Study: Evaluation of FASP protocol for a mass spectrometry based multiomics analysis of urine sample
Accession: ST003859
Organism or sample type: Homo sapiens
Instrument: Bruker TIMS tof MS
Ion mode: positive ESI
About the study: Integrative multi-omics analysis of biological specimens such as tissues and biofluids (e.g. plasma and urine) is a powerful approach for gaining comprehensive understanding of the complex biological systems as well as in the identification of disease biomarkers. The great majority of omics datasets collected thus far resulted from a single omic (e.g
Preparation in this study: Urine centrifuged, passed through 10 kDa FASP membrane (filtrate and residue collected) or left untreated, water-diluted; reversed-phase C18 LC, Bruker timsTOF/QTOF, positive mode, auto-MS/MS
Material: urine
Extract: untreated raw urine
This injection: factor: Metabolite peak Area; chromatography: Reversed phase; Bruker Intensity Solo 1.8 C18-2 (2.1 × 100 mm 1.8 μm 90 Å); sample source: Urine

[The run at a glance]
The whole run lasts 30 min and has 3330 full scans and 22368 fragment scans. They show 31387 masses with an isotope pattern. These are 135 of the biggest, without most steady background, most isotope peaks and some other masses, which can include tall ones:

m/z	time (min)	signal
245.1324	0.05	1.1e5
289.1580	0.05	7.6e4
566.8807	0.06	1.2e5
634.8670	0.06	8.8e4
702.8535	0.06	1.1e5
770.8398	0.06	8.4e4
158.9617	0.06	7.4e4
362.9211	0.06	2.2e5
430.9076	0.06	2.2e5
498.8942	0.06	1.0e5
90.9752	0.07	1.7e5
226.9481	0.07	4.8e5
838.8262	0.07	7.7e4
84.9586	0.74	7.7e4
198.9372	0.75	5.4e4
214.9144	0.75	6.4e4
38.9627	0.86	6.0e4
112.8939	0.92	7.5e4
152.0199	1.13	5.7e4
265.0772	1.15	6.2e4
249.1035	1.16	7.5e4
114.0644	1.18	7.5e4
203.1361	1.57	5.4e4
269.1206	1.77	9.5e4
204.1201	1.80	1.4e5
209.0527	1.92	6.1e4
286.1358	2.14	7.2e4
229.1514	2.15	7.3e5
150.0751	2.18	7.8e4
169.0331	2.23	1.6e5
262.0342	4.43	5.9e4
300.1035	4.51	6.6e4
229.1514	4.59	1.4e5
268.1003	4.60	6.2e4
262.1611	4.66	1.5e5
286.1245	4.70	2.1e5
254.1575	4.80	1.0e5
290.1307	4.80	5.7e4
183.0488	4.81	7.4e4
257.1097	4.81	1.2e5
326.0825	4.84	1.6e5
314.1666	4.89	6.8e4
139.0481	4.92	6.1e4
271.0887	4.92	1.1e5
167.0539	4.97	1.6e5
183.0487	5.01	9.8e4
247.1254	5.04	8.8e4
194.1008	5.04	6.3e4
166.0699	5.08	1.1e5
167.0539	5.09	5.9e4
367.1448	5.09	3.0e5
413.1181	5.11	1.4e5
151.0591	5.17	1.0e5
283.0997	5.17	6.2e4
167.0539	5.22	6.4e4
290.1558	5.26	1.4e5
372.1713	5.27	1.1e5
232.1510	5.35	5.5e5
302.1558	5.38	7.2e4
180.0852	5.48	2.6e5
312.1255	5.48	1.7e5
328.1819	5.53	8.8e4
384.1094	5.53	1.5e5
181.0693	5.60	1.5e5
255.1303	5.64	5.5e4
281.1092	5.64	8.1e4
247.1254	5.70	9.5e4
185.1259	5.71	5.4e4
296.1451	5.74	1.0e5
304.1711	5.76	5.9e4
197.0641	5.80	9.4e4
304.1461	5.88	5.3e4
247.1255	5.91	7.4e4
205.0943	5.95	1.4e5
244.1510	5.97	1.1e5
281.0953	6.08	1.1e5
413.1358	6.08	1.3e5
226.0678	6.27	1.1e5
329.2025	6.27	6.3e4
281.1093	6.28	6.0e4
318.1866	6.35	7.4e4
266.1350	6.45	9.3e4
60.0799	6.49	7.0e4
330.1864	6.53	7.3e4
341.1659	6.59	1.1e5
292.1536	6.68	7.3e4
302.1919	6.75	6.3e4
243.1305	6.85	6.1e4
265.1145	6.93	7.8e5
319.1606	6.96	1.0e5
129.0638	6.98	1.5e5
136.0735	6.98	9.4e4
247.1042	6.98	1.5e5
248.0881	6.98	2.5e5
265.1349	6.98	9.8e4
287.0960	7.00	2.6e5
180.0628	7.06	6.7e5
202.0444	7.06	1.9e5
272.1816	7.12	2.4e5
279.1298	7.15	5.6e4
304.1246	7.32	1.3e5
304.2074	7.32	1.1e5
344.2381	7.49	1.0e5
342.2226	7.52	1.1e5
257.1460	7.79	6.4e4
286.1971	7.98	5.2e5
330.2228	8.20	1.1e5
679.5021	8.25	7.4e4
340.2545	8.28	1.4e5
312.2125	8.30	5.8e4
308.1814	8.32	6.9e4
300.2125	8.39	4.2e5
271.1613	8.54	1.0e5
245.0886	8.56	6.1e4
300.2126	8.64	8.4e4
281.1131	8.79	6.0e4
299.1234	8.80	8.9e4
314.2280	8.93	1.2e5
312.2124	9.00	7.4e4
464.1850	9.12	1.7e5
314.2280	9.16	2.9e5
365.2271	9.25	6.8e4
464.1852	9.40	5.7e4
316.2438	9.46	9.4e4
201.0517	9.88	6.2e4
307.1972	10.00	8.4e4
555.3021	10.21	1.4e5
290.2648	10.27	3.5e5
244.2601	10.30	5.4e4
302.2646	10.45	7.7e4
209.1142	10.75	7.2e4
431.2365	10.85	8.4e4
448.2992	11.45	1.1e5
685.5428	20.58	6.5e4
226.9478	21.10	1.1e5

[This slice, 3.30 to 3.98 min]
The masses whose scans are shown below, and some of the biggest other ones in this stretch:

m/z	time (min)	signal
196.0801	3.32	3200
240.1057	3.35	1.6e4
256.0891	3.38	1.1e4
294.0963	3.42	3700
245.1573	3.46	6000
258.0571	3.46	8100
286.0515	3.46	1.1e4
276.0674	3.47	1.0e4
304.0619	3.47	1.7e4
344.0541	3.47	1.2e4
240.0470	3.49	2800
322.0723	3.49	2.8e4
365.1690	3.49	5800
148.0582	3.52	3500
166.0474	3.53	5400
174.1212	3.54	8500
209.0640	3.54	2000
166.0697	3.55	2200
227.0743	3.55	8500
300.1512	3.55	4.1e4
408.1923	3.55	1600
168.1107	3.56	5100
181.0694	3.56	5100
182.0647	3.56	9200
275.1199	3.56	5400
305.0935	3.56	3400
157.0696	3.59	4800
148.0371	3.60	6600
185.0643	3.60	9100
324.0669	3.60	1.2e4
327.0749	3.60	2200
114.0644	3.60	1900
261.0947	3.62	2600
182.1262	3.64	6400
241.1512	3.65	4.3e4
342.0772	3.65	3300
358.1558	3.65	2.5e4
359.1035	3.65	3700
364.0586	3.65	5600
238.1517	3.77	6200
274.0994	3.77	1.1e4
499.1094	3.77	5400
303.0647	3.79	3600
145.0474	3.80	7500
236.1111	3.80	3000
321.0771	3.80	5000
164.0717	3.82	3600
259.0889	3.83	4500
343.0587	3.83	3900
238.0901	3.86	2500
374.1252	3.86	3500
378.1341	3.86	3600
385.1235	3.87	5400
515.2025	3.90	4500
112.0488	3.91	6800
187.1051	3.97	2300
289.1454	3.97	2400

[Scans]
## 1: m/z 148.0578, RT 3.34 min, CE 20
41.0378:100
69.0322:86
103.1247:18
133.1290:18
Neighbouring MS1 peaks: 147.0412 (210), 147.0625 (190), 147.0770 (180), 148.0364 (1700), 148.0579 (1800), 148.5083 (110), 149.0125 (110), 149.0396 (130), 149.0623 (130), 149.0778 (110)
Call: The ion is C5H10NO4+. This scan alone may not settle the call. (p = 0.94) The spectrum may be mixed.
Peaks: 69.0322 C4H5O+ loss of CH5NO3 | 41.0378 C3H5+

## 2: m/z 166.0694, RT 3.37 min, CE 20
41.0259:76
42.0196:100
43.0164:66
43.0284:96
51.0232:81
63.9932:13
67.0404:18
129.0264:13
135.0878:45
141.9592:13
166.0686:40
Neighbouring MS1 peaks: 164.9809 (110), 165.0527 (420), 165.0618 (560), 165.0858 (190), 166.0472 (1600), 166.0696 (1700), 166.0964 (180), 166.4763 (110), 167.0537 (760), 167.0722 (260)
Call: Ion formula probably C6H8N5O+. This scan alone may not settle the call. (p = 0.75) The spectrum may be mixed.
Chance of each structure for C6H7N5O [M+H]+: 2-(methylamino)-1,7-dihydropurin-6-one, CNc1nc2nc[nH]c2c(=O)[nH]1 (0.27) | 1-Methylguanine, Cn1c(N)nc2nc[nH]c2c1=O (0.07) | 9-Methylguanine, Cn1cnc2c(O)nc(N)nc21 (0.03) | none of these (0.63)

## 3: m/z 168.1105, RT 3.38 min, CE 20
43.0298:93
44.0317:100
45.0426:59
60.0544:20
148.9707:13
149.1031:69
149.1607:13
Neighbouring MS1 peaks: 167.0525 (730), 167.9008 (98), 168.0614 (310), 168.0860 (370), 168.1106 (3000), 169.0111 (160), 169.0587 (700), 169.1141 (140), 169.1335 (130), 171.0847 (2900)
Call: Ion formula probably C8H14N3O+. This scan alone may not settle the call. Much of the strong signal is not assigned to this ion.

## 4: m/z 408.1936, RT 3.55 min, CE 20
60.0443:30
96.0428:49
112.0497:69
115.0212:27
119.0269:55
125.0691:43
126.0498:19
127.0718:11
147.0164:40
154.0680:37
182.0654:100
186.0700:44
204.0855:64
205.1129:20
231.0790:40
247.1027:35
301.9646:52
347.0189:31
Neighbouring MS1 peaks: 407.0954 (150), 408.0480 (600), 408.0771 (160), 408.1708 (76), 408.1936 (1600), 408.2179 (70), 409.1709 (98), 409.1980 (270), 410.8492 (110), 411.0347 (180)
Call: Neutral losses: C8H13NO5 to 205.1129. Fragments with one fitting formula: 60.0443 C2H6NO+.

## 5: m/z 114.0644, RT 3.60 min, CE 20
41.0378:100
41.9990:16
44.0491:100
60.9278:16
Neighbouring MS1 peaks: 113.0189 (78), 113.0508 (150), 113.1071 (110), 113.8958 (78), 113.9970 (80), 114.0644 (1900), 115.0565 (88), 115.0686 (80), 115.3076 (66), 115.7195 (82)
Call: Ion formula probably C4H8N3O+. (p = 0.62).
Chance of each structure for C4H7N3O [M+H]+: Creatinine, CN1CC(=O)NC1=N (0.28) | none of these (0.72)
Peaks: 44.0491 C2H6N+ loss of C2H2N2O | 41.9990 CNO+ loss of C3H8N2 | 41.0378 C3H5+ loss of CH3N3O

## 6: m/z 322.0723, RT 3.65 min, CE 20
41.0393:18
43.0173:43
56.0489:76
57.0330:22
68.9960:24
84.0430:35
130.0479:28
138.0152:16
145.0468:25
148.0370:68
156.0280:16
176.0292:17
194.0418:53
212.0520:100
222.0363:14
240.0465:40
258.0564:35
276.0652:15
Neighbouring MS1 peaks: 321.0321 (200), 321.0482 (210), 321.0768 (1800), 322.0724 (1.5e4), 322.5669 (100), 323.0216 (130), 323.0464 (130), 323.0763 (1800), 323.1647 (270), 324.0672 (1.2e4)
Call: C11H16NO10+; most likely C11H15NO10 as [M+H]+. No structure assigned. (p = 0.97).
Chance of each structure for C11H15NO10 [M+H]+: O=C(O)CCC(NC(=O)CC(O)(CC(=O)O)C(=O)O)C(=O)O (0.10) | O=C(O)CCC(NC(=O)C(O)(CC(=O)O)CC(=O)O)C(=O)O (0.07) | none of these (0.83)
Peaks: 156.0280 C6H6NO4+ | 148.0370 C8H6NO2+ | 130.0479 C5H8NO3+ | 84.0430 C4H6NO+ | 68.9960 C3HO2+ | 57.0330 C3H5O+ | 56.0489 C3H6N+ | 43.0173 C2H3O+ | 41.0393 C3H5+

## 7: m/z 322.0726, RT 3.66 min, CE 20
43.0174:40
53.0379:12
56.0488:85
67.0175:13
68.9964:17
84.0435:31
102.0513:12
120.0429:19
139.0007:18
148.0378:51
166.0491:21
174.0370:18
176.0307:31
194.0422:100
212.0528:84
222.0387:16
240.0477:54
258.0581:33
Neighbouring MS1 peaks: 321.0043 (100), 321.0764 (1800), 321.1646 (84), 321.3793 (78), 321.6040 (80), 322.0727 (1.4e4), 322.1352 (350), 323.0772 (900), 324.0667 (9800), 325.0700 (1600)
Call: C11H16NO10+; most likely C11H15NO10 as [M+H]+. No structure assigned. (p = 0.96).
Chance of each structure for C11H15NO10 [M+H]+: O=C(O)CCC(NC(=O)CC(O)(CC(=O)O)C(=O)O)C(=O)O (0.10) | O=C(O)CCC(NC(=O)C(O)(CC(=O)O)CC(=O)O)C(=O)O (0.07) | none of these (0.83)
Peaks: 258.0581 C10H12NO7+ loss of CH2O2 + H2O | 240.0477 C10H10NO6+ | 222.0387 C10H8NO5+ | 212.0528 C9H10NO5+ | 194.0422 C9H8NO4+ | 174.0370 C6H8NO5+ | 166.0491 C8H8NO3+ | 148.0378 C8H6NO2+ | 120.0429 C7H6NO+ | 84.0435 C4H6NO+ | 68.9964 C3HO2+ | 67.0175 C4H3O+ | 56.0488 C3H6N+ | 53.0379 C4H5+ | 43.0174 C2H3O+

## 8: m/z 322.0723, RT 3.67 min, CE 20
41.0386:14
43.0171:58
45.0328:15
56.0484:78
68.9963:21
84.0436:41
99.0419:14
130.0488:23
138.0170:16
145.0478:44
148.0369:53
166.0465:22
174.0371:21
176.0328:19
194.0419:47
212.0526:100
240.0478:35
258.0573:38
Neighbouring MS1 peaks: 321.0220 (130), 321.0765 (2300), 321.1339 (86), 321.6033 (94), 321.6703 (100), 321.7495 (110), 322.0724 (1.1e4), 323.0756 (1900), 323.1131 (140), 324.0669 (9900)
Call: C11H16NO10+; most likely C11H15NO10 as [M+H]+. No structure assigned. (p = 0.97).
Chance of each structure for C11H15NO10 [M+H]+: O=C(O)CCC(NC(=O)CC(O)(CC(=O)O)C(=O)O)C(=O)O (0.10) | O=C(O)CCC(NC(=O)C(O)(CC(=O)O)CC(=O)O)C(=O)O (0.07) | none of these (0.83)
Peaks: 240.0478 C10H10NO6+ | 212.0526 C9H10NO5+ | 194.0419 C9H8NO4+ | 176.0328 C9H6NO3+ | 174.0371 C6H8NO5+ | 148.0369 C8H6NO2+ | 145.0478 C6H9O4+ | 138.0170 C6H4NO3+ | 130.0488 C5H8NO3+ | 99.0419 C5H7O2+ | 84.0436 C4H6NO+ | 68.9963 C3HO2+ | 56.0484 C3H6N+ | 45.0328 C2H5O+ | 43.0171 C2H3O+ | 41.0386 C3H5+

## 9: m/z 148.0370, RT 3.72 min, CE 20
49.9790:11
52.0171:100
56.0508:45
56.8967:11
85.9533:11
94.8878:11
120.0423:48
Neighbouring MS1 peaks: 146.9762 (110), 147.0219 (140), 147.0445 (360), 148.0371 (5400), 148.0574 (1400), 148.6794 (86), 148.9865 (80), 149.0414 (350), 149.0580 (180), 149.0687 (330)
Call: Neutral losses: CO to 120.0423. Tentative formulas, best first: C8H6NO2+ 0.65. Under C8H6NO2+: peaks explained: 120.0423 C7H6NO+, 52.0171 C3H2N+.

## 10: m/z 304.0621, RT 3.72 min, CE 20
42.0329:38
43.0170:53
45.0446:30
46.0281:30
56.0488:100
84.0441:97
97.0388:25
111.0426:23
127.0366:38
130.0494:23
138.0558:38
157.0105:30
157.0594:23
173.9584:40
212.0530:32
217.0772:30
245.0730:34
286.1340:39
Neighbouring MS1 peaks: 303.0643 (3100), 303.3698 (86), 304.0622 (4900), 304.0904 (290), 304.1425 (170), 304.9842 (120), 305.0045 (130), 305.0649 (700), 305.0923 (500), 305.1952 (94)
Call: Fragments with one fitting formula: 56.0488 C3H6N+, 43.0170 C2H3O+, 42.0329 C2H4N+.

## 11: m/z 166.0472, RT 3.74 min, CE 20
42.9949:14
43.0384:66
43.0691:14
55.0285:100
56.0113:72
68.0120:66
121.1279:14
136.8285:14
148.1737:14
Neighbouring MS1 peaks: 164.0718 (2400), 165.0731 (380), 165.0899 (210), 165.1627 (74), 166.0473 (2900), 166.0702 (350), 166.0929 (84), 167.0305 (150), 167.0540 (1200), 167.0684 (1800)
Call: Elutes with scan 8, whose fragments include this mass, so it may be a piece broken off in the ion source. Going by this scan only: Ion formula probably C8H8NO3+. This scan alone may not settle the call. Much of the strong signal is not assigned to this ion.

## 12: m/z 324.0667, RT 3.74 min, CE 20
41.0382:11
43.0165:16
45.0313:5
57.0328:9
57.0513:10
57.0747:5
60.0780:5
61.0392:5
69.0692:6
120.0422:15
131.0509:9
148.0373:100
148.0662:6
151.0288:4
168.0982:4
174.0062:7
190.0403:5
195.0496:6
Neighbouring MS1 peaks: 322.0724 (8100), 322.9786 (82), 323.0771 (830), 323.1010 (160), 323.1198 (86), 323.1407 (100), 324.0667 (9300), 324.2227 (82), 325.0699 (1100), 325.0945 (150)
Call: Neutral losses: C6H8O6 to 148.0373. Fragments with one fitting formula: 69.0692 C5H9+, 57.0328 C3H5O+, 43.0165 C2H3O+, 41.0382 C3H5+.

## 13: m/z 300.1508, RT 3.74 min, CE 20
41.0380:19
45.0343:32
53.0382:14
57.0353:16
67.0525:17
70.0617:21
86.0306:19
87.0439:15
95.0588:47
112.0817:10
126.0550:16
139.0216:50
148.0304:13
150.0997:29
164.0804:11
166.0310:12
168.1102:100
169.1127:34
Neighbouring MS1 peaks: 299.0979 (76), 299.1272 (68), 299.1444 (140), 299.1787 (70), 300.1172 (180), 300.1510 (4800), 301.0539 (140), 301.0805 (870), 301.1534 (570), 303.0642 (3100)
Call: C13H22N3O5+; most likely C13H21N3O5 as [M+H]+. No structure assigned. (p = 0.76).
Chance of each structure for C13H21N3O5 [M+H]+: CCC(=O)NCCc1cn(C2OC(CO)C(O)C2O)cn1 (0.41) | none of these (0.59)
Peaks: 164.0804 C8H10N3O+ | 126.0550 C6H8NO2+ | 95.0588 C5H7N2+ | 87.0439 C4H7O2+ | 67.0525 C5H7+ | 53.0382 C4H5+ | 45.0343 C2H5O+ | 41.0380 C3H5+

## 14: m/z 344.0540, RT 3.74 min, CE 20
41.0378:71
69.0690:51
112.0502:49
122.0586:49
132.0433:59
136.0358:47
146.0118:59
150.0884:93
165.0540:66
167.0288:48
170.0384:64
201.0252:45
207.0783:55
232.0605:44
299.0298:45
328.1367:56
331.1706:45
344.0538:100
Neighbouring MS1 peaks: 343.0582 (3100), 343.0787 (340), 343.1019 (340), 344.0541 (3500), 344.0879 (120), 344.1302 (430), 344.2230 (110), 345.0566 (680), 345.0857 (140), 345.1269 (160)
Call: Appears at about the same time as scan 6, and together they fit one molecule, C11H15NO10, as [M+H]+ there and [M+Na]+ here. That would make the ion C11H15NNaO10+.
Peaks: 344.0538 precursor | 167.0288 C6H8NaO4+ | 165.0540 C9H9O3+ | 150.0884 C7H13NNaO+ | 136.0358 C5H7NNaO2+ | 132.0433 C8H6NO+ | 69.0690 C5H9+ | 41.0378 C3H5+

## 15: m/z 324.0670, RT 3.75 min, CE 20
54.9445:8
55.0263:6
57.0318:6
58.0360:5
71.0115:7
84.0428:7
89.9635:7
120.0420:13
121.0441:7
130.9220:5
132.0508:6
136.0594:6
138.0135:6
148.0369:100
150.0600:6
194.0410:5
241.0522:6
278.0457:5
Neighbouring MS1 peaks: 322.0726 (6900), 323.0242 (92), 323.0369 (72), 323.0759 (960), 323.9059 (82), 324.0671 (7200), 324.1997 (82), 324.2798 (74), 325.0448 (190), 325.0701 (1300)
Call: Neutral losses: C6H8O6 to 148.0369. Fragments with one fitting formula: 71.0115 C3H3O2+, 57.0318 C3H5O+.

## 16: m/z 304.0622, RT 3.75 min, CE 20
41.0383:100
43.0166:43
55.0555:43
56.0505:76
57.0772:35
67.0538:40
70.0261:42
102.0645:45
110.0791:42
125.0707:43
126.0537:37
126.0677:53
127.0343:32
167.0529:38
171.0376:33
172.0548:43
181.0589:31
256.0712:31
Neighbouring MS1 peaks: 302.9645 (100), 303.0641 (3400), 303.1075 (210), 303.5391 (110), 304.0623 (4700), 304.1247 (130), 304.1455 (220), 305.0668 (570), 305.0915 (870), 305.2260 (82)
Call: Fragments with one fitting formula: 171.0376 C6H7N2O4+, 56.0505 C3H6N+, 55.0555 C4H7+, 43.0166 C2H3O+, 41.0383 C3H5+.

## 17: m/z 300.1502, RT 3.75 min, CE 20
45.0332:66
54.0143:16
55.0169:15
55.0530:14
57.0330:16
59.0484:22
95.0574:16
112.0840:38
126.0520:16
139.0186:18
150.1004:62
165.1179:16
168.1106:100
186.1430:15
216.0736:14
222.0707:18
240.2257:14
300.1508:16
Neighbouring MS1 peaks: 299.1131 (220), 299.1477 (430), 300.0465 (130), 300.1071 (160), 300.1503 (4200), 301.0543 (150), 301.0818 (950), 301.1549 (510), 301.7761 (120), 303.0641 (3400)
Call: C13H22N3O5+; most likely C13H21N3O5 as [M+H]+. No structure assigned. This scan alone may not settle the call. (p = 0.77).
Chance of each structure for C13H21N3O5 [M+H]+: CCC(=O)NCCc1cn(C2OC(CO)C(O)C2O)cn1 (0.30) | none of these (0.70)
Peaks: 300.1508 precursor | 168.1106 C8H14N3O+ | 150.1004 C8H12N3+ | 59.0484 C3H7O+ | 57.0330 C3H5O+ | 55.0530 C4H7+ | 55.0169 C3H3O+ | 45.0332 C2H5O+

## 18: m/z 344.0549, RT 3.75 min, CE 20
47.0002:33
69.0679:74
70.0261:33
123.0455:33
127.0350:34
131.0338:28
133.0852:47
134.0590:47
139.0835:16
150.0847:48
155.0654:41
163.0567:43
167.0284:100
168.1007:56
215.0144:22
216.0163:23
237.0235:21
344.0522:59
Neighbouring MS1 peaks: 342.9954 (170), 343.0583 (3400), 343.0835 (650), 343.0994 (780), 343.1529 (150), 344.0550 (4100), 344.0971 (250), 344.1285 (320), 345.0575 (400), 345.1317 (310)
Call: Appears at about the same time as scan 6, and together they fit one molecule, C11H15NO10, as [M+H]+ there and [M+Na]+ here. From this scan alone: Neutral losses: C5H7NO3 to 215.0144. Fragments with one fitting formula: 69.0679 C5H9+.

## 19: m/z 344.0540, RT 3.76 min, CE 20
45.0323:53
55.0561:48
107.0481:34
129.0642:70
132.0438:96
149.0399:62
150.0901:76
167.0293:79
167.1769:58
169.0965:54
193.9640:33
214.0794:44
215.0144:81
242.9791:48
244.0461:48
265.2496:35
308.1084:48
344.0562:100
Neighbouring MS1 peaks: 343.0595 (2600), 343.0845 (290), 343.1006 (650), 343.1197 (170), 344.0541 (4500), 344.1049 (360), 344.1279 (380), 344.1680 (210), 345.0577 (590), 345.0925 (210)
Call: Comes out with scan 6, and together they fit one molecule, C11H15NO10, as [M+H]+ there and [M+Na]+ here. That would make the ion C11H15NNaO10+.
Peaks: 344.0562 precursor | 244.0461 C9H10NO7+ | 215.0144 C6H8NaO7+ | 167.0293 C6H8NaO4+ | 132.0438 C8H6NO+ | 107.0481 C7H7O+ | 45.0323 C2H5O+

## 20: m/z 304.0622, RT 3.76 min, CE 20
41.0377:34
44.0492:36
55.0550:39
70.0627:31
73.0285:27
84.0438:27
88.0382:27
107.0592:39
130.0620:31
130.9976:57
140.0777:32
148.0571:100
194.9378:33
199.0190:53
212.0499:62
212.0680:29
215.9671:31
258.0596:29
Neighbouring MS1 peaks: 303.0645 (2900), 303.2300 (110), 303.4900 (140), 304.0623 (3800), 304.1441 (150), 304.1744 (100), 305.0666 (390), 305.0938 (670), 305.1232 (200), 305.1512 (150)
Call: Neutral losses: CH2O2 to 258.0596. Fragments with one fitting formula: 88.0382 C3H6NO2+, 73.0285 C3H5O2+, 55.0550 C4H7+, 44.0492 C2H6N+, 41.0377 C3H5+.

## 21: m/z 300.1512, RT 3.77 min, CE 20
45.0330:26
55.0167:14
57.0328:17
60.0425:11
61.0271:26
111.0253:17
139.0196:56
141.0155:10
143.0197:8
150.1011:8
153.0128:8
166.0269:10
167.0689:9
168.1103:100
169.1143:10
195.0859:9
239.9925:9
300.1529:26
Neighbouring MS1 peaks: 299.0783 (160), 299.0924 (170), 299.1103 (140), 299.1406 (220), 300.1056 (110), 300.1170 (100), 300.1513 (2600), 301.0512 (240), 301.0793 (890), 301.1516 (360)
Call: C13H22N3O5+; most likely C13H21N3O5 as [M+H]+. No structure assigned. This scan alone may not settle the call. (p = 0.77).
Chance of each structure for C13H21N3O5 [M+H]+: CCC(=O)NCCc1cn(C2OC(CO)C(O)C2O)cn1 (0.30) | none of these (0.70)
Peaks: 300.1529 precursor | 168.1103 C8H14N3O+ | 167.0689 C9H11O3+ | 150.1011 C8H12N3+ | 61.0271 C2H5O2+ | 60.0425 C2H6NO+ | 57.0328 C3H5O+ | 55.0167 C3H3O+ | 45.0330 C2H5O+

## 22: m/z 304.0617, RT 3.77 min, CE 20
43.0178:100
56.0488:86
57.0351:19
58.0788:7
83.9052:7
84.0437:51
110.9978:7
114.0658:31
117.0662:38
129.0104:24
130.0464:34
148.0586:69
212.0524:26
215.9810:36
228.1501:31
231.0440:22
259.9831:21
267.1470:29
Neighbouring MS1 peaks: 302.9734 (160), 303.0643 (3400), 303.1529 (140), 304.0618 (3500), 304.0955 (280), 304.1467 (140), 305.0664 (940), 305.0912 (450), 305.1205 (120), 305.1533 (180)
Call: Fragments with one fitting formula: 56.0488 C3H6N+, 43.0178 C2H3O+.

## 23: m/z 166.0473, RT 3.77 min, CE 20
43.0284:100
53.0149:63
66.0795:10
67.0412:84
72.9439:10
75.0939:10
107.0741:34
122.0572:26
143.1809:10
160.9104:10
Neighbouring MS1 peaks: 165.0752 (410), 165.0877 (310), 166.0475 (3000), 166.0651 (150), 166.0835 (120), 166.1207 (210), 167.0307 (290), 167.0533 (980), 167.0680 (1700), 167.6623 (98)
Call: Elutes with scan 8, which has this ion among its fragments, so it may be a piece formed before the scan. Without that clue: Neutral losses: CO2 to 122.0572.

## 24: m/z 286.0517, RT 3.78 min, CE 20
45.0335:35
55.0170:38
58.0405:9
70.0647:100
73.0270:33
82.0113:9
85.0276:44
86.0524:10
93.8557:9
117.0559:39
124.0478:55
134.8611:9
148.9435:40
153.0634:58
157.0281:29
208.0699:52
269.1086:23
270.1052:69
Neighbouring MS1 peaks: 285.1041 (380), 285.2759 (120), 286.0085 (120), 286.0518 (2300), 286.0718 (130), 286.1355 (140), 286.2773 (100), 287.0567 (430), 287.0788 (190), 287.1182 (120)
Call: Fragments with one fitting formula: 73.0270 C3H5O2+, 70.0647 C4H8N+, 55.0170 C3H3O+, 45.0335 C2H5O+. Possible markers: 70.0647 (proline immonium).

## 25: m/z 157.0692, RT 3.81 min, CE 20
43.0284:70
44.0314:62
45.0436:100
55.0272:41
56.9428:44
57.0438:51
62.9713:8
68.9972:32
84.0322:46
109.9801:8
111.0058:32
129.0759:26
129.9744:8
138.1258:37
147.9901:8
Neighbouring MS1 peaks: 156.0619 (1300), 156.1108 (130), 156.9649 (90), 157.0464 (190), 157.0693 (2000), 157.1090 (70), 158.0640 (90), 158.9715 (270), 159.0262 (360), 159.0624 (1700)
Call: Ion formula probably C5H9N4O2+. This scan alone may not settle the call. (p = 0.69).
Peaks: 129.0759 C4H9N4O+ loss of CO | 68.9972 C3HO2+ loss of C2H8N4 | 57.0438 C2H5N2+ | 55.0272 C2H3N2+

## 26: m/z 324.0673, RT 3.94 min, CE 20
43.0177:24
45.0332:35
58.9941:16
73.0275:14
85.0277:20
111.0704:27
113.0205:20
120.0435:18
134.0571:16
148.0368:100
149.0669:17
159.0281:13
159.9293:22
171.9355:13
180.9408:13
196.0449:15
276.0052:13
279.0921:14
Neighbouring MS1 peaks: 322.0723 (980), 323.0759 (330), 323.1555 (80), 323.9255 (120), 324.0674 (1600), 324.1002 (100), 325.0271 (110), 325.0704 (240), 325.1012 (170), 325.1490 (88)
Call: Neutral losses: C6H8O6 to 148.0368. Fragments with one fitting formula: 73.0275 C3H5O2+, 45.0332 C2H5O+, 43.0177 C2H3O+.

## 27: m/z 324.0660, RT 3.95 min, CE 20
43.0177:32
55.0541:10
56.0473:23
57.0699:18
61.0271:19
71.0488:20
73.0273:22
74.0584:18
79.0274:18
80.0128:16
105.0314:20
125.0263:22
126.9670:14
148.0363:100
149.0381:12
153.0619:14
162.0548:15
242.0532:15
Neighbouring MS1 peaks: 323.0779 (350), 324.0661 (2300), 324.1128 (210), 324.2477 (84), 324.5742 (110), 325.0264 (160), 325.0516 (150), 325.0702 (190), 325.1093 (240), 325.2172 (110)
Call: Neutral losses: C6H8O6 to 148.0363. Fragments with one fitting formula: 74.0584 C3H8NO+, 73.0273 C3H5O2+, 61.0271 C2H5O2+, 57.0699 C4H9+, 56.0473 C3H6N+, 55.0541 C4H7+, 43.0177 C2H3O+. Tentative formulas, best first: C12H15NNaO8+ 0.13.

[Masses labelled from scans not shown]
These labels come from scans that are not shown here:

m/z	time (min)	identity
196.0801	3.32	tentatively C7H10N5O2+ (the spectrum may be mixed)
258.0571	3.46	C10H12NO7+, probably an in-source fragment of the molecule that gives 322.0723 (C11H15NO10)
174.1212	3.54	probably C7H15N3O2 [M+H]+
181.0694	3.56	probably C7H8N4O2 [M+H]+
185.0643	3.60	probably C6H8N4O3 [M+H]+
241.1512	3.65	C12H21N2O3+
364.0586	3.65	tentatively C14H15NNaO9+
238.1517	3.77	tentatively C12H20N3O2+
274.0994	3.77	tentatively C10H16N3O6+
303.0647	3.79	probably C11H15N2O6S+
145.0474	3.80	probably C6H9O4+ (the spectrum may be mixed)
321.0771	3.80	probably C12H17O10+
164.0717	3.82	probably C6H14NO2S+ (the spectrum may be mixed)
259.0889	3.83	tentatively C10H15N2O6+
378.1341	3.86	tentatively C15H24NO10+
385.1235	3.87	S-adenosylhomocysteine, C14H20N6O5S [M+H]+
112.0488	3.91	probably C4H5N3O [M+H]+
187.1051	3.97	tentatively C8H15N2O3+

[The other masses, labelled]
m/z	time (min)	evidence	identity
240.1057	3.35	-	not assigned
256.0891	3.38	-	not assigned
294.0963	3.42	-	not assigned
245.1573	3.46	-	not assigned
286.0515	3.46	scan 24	not assigned
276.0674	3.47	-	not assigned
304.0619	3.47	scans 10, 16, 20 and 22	not assigned
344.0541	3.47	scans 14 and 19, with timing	probably [M+Na]+ of the molecule that gives 322.0723 (C11H15NO10)
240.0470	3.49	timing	probably an in-source fragment of the molecule that gives 322.0723 (C11H15NO10)
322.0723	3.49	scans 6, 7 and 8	probably C11H15NO10 [M+H]+
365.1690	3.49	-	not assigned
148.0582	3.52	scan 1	probably C5H10NO4+ (the spectrum may be mixed)
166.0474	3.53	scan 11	tentatively C8H8NO3+ (the spectrum may be mixed)
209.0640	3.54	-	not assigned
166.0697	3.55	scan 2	tentatively C6H8N5O+ (the spectrum may be mixed)
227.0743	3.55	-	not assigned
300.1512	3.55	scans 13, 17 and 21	probably C13H21N3O5 [M+H]+
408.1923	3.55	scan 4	not assigned
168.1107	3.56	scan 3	tentatively C8H14N3O+ (the spectrum may be mixed)
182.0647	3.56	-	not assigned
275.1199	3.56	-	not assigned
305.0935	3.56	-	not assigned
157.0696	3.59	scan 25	tentatively C5H9N4O2+
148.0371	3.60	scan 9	not assigned
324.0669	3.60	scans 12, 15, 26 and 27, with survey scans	probably an isotope peak of 322.0723
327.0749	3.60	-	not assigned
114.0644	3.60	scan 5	tentatively C4H8N3O+
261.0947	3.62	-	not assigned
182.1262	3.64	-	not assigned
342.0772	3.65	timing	probably [M+H]+ of the molecule that gives 364.0586 (tentatively C14H15NO9)
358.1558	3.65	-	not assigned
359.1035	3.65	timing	probably [M+NH4]+ of the molecule that gives 364.0586 (tentatively C14H15NO9)
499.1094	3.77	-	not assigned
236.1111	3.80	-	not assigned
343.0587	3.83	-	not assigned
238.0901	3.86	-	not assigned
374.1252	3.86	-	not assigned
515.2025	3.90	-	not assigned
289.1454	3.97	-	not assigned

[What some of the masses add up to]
- At 3.49 min, 4 masses probably come from one molecule, C11H15NO10: 322.0723 [M+H]+, 344.0541 [M+Na]+, 240.0470 fragment and 258.0571 fragment.
- At 3.65 min, 3 masses probably come from one molecule, C14H15NO9: 364.0586 [M+Na]+, 342.0772 [M+H]+ and 359.1035 [M+NH4]+.